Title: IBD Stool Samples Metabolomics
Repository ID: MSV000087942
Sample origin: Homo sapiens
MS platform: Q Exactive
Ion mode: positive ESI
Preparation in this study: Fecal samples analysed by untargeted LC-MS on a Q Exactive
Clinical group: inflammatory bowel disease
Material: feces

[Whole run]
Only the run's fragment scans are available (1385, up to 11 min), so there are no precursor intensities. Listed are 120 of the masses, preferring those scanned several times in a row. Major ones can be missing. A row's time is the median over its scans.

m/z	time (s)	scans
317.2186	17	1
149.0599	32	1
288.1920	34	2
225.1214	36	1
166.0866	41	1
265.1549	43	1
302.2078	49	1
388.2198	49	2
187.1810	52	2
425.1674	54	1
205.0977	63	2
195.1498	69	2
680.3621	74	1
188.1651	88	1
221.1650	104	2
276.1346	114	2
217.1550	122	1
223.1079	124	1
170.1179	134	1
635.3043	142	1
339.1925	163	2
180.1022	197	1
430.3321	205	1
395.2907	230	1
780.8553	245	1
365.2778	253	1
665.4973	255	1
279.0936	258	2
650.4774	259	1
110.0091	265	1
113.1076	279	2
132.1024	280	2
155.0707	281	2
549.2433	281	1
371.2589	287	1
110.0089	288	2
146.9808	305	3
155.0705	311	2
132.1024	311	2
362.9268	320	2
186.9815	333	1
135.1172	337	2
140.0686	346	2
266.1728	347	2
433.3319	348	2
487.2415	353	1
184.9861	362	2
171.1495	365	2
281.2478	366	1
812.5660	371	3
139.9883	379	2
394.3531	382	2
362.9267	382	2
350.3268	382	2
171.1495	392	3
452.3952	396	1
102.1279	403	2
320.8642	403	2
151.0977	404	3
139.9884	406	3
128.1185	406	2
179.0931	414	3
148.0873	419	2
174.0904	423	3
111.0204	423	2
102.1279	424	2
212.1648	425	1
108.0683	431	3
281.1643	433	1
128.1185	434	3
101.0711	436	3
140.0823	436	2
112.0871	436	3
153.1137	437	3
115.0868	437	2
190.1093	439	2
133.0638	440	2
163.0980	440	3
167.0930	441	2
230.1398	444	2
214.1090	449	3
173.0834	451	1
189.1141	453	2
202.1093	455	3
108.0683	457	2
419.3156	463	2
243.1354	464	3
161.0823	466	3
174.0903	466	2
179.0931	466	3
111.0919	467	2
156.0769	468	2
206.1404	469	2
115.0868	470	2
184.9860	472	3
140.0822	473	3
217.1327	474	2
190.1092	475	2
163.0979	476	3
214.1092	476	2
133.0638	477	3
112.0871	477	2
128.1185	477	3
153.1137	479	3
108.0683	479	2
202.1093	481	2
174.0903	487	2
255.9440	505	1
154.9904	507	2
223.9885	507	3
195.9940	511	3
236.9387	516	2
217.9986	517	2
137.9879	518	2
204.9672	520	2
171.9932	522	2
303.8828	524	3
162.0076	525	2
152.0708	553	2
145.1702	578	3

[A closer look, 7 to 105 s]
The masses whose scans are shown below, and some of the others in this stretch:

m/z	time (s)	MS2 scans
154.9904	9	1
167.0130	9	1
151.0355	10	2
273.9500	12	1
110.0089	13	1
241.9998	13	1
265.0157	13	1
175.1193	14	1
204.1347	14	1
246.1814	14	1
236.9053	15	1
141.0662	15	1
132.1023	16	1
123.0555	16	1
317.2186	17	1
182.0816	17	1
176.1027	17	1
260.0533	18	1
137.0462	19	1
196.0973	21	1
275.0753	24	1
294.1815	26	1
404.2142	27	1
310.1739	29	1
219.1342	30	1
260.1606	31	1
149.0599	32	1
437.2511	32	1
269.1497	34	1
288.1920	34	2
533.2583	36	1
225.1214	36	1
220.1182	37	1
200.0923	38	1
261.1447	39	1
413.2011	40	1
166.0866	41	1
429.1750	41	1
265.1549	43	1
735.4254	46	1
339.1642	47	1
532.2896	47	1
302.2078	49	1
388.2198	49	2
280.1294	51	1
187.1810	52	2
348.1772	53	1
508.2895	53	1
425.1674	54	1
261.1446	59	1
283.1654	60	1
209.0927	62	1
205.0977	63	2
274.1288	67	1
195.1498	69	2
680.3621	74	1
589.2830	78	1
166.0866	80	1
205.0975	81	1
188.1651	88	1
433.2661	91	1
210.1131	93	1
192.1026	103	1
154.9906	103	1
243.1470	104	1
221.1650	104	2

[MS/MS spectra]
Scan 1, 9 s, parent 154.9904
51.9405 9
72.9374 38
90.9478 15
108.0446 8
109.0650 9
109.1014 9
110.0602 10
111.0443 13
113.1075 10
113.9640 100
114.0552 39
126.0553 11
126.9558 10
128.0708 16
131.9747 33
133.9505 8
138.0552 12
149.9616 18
Reads as iron adduct ion (FeC4H7N2O+).

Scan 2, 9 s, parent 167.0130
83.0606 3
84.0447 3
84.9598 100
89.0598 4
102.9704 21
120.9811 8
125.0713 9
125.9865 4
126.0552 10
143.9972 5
Reads as calcium adduct ion (CaC5H7N2O2+).

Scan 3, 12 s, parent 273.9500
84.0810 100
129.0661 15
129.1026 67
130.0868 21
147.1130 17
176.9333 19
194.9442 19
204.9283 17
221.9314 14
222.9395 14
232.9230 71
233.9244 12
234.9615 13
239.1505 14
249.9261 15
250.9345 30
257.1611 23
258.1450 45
Reads as inorganic or metal-containing ion. A better scan would help confirm this.

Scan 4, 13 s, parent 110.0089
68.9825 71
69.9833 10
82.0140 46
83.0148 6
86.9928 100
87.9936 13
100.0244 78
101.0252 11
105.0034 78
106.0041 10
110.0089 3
Reads as magnesium adduct ion (MgC3H4NO2+).

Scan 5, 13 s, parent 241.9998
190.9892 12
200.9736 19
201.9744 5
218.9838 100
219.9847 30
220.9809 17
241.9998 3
Reads as inorganic or metal-containing ion.

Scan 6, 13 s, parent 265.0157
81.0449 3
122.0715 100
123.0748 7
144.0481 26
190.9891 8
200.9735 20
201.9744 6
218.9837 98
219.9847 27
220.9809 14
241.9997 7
Reads as inorganic or metal-containing ion. A better scan would help confirm this.

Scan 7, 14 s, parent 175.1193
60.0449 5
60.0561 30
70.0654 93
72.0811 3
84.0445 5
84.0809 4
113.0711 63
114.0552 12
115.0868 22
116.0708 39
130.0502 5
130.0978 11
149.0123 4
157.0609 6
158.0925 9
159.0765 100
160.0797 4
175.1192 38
[M+H]+ of C6H14N4O2: Arginine, NC(N)=NCCCC(N)C(=O)O. Likely class: Carboxylic acids and derivatives.
Chance of each structure for C6H14N4O2 [M+H]+:
- Arginine, NC(N)=NCCCC(N)C(=O)O, p=91%
- none of these, p=9%
Peak formulas, by exact mass:
- 60.0449 C2H6NO+ (loss of C4H9N3O)
- 70.0654 C4H8N+ (loss of C2H7N3O2)
- 84.0445 C4H6NO+ (loss of C2H9N3O)
- 113.0711 C5H9N2O+ (loss of CH6N2O)
- 114.0552 C5H8NO2+ (loss of CH7N3)
- 115.0868 C5H11N2O+ (loss of CH4N2O)
- 116.0708 C5H10NO2+ (loss of CH5N3)
- 130.0978 C5H12N3O+ (loss of CH3NO)
- 158.0925 C6H12N3O2+ (loss of NH3)
- 175.1192 C6H15N4O2+ (precursor)

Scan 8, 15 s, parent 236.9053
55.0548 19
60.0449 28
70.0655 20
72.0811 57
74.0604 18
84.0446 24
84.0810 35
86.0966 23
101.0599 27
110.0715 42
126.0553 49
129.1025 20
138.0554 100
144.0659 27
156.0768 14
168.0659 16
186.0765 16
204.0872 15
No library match. Formula: undetermined.

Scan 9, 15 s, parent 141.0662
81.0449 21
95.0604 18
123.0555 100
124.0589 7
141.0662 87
Tentatively imidazole propionate, O=C(O)CCc1c[nH]cn1 (C6H8N2O2, [M+H]+). Likely class: Azoles.
Chance of each structure for C6H8N2O2 [M+H]+:
- imidazole propionate, O=C(O)CCc1c[nH]cn1, p=53%
- 2-(1,2-dihydropyrazin-2-yl)acetic acid, O=C(O)CC1C=NC=CN1, p=5%
- none of these, p=42%
Peak formulas, by exact mass:
- 81.0449 C4H5N2+ (loss of C2H4O2)
- 95.0604 C5H7N2+ (loss of CH2O2)
- 123.0555 C6H7N2O+ (loss of H2O)
- 141.0662 C6H9N2O2+ (precursor)

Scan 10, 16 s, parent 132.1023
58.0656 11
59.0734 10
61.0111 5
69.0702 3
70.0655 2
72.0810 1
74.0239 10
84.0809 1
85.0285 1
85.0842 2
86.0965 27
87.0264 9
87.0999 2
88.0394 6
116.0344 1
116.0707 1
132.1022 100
Ion C6H14NO2+, likely [M+H]+ of C6H13NO2; structure open.
Chance of each structure:
- Leucine, CC(C)CC(N)C(=O)O as [M+H]+, p=6%
- Alanine betaine, CC(C(=O)[O-])[N+](C)(C)C as [M+H]+, p=4%
- 2-hydroxy-4,4-dimethylmorpholin-4-ium, C[N+]1(C)CCOC(O)C1 as [M]+, p=3%
- none of these, p=87%
Peak formulas, by exact mass:
- 58.0656 C3H8N+ (loss of C3H6O2)
- 69.0702 C5H9+ (loss of CH5NO2)
- 70.0655 C4H8N+ (loss of C2H6O2)
- 74.0239 C2H4NO2+ (loss of C4H10)
- 84.0809 C5H10N+ (loss of CH4O2)
- 86.0965 C5H12N+ (loss of CH2O2)
- 88.0394 C3H6NO2+ (loss of C3H8)
- 132.1022 C6H14NO2+ (precursor)

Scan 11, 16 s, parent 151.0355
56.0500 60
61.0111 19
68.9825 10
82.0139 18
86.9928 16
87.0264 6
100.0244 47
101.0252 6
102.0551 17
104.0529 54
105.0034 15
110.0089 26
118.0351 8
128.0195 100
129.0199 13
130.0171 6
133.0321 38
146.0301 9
Reads as magnesium adduct ion (MgC5H7N2O2+). A better scan would help confirm this.

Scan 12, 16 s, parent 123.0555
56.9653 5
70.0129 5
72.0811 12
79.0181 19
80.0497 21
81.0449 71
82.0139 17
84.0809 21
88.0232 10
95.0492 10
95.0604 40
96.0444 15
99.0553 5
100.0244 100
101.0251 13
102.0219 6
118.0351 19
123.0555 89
Ion C6H7N2O+, likely [M+H]+ of C6H6N2O; structure open.

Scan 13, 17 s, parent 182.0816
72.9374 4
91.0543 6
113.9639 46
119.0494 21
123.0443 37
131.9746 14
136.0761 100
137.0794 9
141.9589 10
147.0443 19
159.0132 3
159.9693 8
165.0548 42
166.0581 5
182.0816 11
Likely Tyrosine, NC(Cc1ccc(O)cc1)C(=O)O (C9H11NO3, [M+H]+). Likely class: Carboxylic acids and derivatives.
Chance of each structure for C9H11NO3 [M+H]+:
- Tyrosine, NC(Cc1ccc(O)cc1)C(=O)O, p=79%
- none of these, p=21%
Peak formulas, by exact mass:
- 91.0543 C7H7+ benzyl/tropylium
- 119.0494 C8H7O+ (loss of CH5NO2)
- 123.0443 C7H7O2+ (loss of C2H5NO)
- 136.0761 C8H10NO+ tyrosine immonium
- 147.0443 C9H7O2+ (loss of H2O + NH3)
- 165.0548 C9H9O3+ (loss of NH3)
- 182.0816 C9H12NO3+ (precursor)

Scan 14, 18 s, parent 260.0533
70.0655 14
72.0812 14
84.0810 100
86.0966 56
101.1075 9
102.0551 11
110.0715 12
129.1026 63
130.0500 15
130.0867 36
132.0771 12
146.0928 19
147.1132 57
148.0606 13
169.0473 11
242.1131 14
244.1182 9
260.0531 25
Ion formula probably C6H15NO8P+. The call may need more than this one scan.
Chance of each structure for C6H14NO8P [M+H]+:
- glycero-3-phosphoserine, NC(COP(=O)(O)OCC(O)CO)C(=O)O, p=52%
- NC(COP(=O)(O)OC(CO)CO)C(=O)O, p=3%
- none of these, p=45%
Peak formulas, by exact mass:
- 70.0655 C4H8N+ (loss of C2H7O8P)
- 72.0812 C4H10N+ (loss of C2H5O8P)
- 84.0810 C5H10N+ (loss of CH5O8P)
- 86.0966 C5H12N+ (loss of CH3O8P)
- 102.0551 C4H8NO2+ (loss of C2H7O6P)
- 130.0500 C5H8NO3+
- 130.0867 C6H12NO2+ (loss of H3O6P)
- 148.0606 C5H10NO4+ (loss of CH5O4P)
- 260.0531 C6H15NO8P+ (precursor)

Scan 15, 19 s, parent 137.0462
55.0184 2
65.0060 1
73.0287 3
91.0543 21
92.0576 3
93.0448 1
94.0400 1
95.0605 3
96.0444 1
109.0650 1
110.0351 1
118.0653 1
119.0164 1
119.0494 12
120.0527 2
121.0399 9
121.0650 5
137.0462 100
Ion C5H5N4O+, likely [M+H]+ of C5H4N4O; structure open.

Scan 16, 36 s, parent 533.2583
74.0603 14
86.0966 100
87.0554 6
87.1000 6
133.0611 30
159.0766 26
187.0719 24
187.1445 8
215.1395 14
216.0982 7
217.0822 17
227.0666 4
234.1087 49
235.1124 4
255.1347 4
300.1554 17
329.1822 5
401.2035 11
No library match. Formula candidates: C21H37N6O10+ 0.14. Fragments with one fitting formula: 159.0766 C6H11N2O3+, 87.0554 C3H7N2O+, 86.0966 C5H12N+, 74.0603 C3H8NO+. Possible markers: 86.0966 (leucine or isoleucine immonium).

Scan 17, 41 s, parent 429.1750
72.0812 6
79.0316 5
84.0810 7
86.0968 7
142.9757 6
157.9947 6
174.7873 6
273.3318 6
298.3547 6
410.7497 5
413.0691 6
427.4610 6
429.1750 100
Composition C16H30KN4O7+; not identified further. Another ion of the same compound would help confirm this.

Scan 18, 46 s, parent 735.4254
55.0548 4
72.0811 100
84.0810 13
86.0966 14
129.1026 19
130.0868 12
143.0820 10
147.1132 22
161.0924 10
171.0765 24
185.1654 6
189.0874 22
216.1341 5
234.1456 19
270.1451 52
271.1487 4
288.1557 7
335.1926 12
Ion C31H59N8O12+, likely [M+H]+ of C31H58N8O12; structure open. Likely class: Polypeptides.
Chance of each structure for C31H58N8O12 [M+H]+:
- CC(C)CC(NC(=O)C(NC(=O)C(NC(=O)C(N)CO)C(C)O)C(C)C)C(=O)NC(C(=O)NC(CO)C(=O)NC(CCCCN)C(=O)O)C(C)O (in silico), p=11%
- none of these, p=89%
Peak formulas, by exact mass:
- 55.0548 C4H7+
- 72.0811 C4H10N+
- 84.0810 C5H10N+
- 86.0966 C5H12N+
- 129.1026 C6H13N2O+
- 130.0868 C6H12NO2+
- 143.0820 C6H11N2O2+
- 147.1132 C6H15N2O2+
- 161.0924 C6H13N2O3+
- 171.0765 C7H11N2O3+
- 185.1654 C10H21N2O+
- 189.0874 C7H13N2O4+
- 216.1341 C9H18N3O3+
- 234.1456 C9H20N3O4+
- 270.1451 C12H20N3O4+
- 288.1557 C12H22N3O5+
- 335.1926 C13H27N4O6+

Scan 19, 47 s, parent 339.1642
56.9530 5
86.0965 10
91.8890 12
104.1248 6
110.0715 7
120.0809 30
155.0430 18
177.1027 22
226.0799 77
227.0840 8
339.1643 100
Ion formula probably C13H24N4NaO5+.
Peak formulas, by exact mass:
- 86.0965 C5H12N+
- 110.0715 C5H8N3+
- 120.0809 C8H10N+
- 155.0430 C4H8N2NaO3+ (loss of C9H16N2O2)
- 177.1027 C10H13N2O+
- 226.0799 C7H13N3NaO4+ (loss of C6H11NO)
- 339.1643 C13H24N4NaO5+ (precursor)

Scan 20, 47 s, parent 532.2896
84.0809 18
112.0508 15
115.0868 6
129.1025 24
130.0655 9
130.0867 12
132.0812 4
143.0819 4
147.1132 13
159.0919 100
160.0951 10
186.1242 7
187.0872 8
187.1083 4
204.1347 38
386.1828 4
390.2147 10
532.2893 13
[M+H]+ of C25H37N7O6; a weak lead is CC(N)C(=O)NC(C)C(=O)NC(Cc1c[nH]c2ccccc12)C(=O)NCC(=O)NC(CCCCN)C(=O)O or something close to it. Likely class: Polypeptides.
Peak formulas, by exact mass:
- 84.0809 C5H10N+
- 112.0508 C4H6N3O+
- 115.0868 C5H11N2O+
- 129.1025 C6H13N2O+
- 130.0655 C9H8N+
- 130.0867 C6H12NO2+
- 132.0812 C9H10N+
- 147.1132 C6H15N2O2+
- 159.0919 C10H11N2+
- 186.1242 C8H16N3O2+
- 187.0872 C11H11N2O+
- 204.1347 C8H18N3O3+
- 390.2147 C19H28N5O4+ (loss of C6H10N2O2)
- 532.2893 C25H38N7O6+ (precursor)

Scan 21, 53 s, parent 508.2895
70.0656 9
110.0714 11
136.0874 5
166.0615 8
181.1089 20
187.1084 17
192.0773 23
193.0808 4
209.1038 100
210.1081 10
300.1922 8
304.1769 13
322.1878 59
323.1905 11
Ion C23H38N7O6+, likely [M+H]+ of C23H37N7O6; structure open. Likely class: Polypeptides.
Peak formulas, by exact mass:
- 70.0656 C4H8N+
- 110.0714 C5H8N3+
- 136.0874 C7H10N3+
- 166.0615 C7H8N3O2+
- 181.1089 C8H13N4O+
- 187.1084 C8H15N2O3+
- 192.0773 C9H10N3O2+
- 209.1038 C9H13N4O2+
- 300.1922 C14H26N3O4+
- 322.1878 C15H24N5O3+ (loss of C8H14N2O3)

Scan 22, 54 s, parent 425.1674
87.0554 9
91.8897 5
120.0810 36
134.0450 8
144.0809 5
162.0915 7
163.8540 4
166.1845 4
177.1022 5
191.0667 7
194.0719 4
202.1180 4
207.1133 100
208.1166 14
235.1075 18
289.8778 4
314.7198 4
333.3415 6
Ion C18H25N4O8+, likely [M+H]+ of C18H24N4O8; structure open.
Chance of each structure for C18H24N4O8 [M+H]+:
- NC(CO)C(=O)NC(Cc1ccccc1)C(=O)NCC(=O)NC(CC(=O)O)C(=O)O (in silico), p=9%
- NC(CO)C(=O)NC(Cc1ccccc1)C(=O)NC(CC(=O)NCC(=O)O)C(=O)O (in silico), p=3%
- NC(CO)C(=O)NC(Cc1ccccc1)C(=O)NC(CC(=O)O)C(=O)NCC(=O)O (in silico), p=3%
- none of these, p=85%
Peak formulas, by exact mass:
- 87.0554 C3H7N2O+
- 120.0810 C8H10N+
- 134.0450 C4H8NO4+
- 144.0809 C10H10N+
- 162.0915 C10H12NO+
- 177.1022 C10H13N2O+
- 191.0667 C6H11N2O5+
- 194.0719 C12H8N3+
- 207.1133 C11H15N2O2+
- 235.1075 C12H15N2O3+ (loss of C6H10N2O5)

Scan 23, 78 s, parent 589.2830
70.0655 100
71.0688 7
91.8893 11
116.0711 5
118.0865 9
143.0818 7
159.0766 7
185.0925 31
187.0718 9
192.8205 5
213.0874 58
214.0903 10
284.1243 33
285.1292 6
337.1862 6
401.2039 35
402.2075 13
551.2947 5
Ion C24H41N6O11+, likely [M+H]+ of C24H40N6O11; structure open.
Peak formulas, by exact mass:
- 70.0655 C4H8N+
- 116.0711 C5H10NO2+
- 118.0865 C5H12NO2+
- 143.0818 C6H11N2O2+
- 159.0766 C6H11N2O3+
- 185.0925 C8H13N2O3+
- 187.0718 C7H11N2O4+
- 213.0874 C9H13N2O4+
- 284.1243 C12H18N3O5+
- 337.1862 C15H29O8+

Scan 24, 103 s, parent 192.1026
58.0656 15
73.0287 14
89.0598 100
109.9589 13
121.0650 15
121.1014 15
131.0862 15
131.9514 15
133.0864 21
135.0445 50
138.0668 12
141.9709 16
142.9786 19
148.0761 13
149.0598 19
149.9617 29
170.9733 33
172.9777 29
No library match. Formula: undetermined. Fragments with one fitting formula: 138.0668 C6H8N3O+, 131.0862 C10H11+, 121.1014 C9H13+, 121.0650 C8H9O+, 73.0287 C3H5O2+, 58.0656 C3H8N+.

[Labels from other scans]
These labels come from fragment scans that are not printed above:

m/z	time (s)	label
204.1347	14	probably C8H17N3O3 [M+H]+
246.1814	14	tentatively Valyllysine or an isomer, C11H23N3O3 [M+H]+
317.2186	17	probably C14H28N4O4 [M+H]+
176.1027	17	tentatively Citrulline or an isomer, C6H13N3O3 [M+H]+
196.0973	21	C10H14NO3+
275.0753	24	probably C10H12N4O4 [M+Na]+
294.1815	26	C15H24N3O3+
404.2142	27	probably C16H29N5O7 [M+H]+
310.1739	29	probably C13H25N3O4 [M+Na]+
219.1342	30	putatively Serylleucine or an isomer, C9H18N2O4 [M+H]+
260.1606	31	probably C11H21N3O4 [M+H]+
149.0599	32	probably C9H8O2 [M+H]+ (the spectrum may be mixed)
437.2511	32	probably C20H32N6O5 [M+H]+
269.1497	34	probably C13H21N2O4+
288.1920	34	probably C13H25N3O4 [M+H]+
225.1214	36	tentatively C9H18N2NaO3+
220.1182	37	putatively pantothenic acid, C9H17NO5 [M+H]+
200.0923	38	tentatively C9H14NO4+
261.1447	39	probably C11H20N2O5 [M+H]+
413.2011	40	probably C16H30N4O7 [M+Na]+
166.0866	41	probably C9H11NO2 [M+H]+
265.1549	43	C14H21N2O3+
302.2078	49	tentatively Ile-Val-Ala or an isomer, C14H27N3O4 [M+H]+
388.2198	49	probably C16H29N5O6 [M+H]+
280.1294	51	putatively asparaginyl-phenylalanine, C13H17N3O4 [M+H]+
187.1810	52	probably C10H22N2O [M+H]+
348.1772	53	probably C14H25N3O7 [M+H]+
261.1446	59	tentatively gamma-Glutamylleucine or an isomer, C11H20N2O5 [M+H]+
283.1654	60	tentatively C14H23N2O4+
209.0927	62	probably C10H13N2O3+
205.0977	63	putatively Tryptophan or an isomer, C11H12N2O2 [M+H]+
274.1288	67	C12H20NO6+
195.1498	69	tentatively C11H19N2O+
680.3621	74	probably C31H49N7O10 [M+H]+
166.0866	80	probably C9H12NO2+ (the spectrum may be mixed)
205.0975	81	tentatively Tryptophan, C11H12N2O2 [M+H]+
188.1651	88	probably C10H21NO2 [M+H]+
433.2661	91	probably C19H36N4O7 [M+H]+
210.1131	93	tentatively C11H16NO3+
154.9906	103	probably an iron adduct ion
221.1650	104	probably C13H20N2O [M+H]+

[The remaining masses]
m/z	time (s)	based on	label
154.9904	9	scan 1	probably an iron adduct ion
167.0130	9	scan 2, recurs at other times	probably a calcium adduct ion (perhaps background, or a peak's tail)
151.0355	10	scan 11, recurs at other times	probably a magnesium adduct ion (perhaps background, or a peak's tail)
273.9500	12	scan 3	probably an inorganic or metal-containing ion
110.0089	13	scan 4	probably a magnesium adduct ion
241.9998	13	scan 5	probably an inorganic or metal-containing ion
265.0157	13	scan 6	probably an inorganic or metal-containing ion
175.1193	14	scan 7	Arginine, C6H14N4O2 [M+H]+
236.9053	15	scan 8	unknown
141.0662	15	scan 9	tentatively imidazole propionate, C6H8N2O2 [M+H]+
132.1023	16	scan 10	probably C6H13NO2 [M+H]+
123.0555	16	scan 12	probably C6H6N2O [M+H]+
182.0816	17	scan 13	likely Tyrosine, C9H11NO3 [M+H]+
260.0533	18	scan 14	tentatively C6H15NO8P+
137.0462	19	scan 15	probably C5H4N4O [M+H]+
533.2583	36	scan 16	unknown
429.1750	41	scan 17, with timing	probably [M+K]+ of the molecule that gives 413.2011 (C16H30N4O7)
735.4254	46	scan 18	probably C31H58N8O12 [M+H]+
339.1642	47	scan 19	tentatively C13H24N4NaO5+
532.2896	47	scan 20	tentatively CC(N)C(=O)NC(C)C(=O)NC(Cc1c[nH]c2ccccc12)C(=O)NCC(=O)NC(CCCCN)C(=O)O or an isomer, C25H37N7O6 [M+H]+
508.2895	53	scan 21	probably C23H37N7O6 [M+H]+
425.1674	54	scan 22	probably C18H24N4O8 [M+H]+
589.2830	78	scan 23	probably C24H40N6O11 [M+H]+
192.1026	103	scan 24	unknown
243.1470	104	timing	probably [M+Na]+ of the molecule that gives 221.1650 (C13H20N2O)

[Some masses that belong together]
- At 40 s, 2 masses probably come from one molecule, C16H30N4O7: 413.2011 [M+Na]+ and 429.1750 [M+K]+.
- At 104 s, 2 masses probably come from one molecule, C13H20N2O: 221.1650 [M+H]+ and 243.1470 [M+Na]+.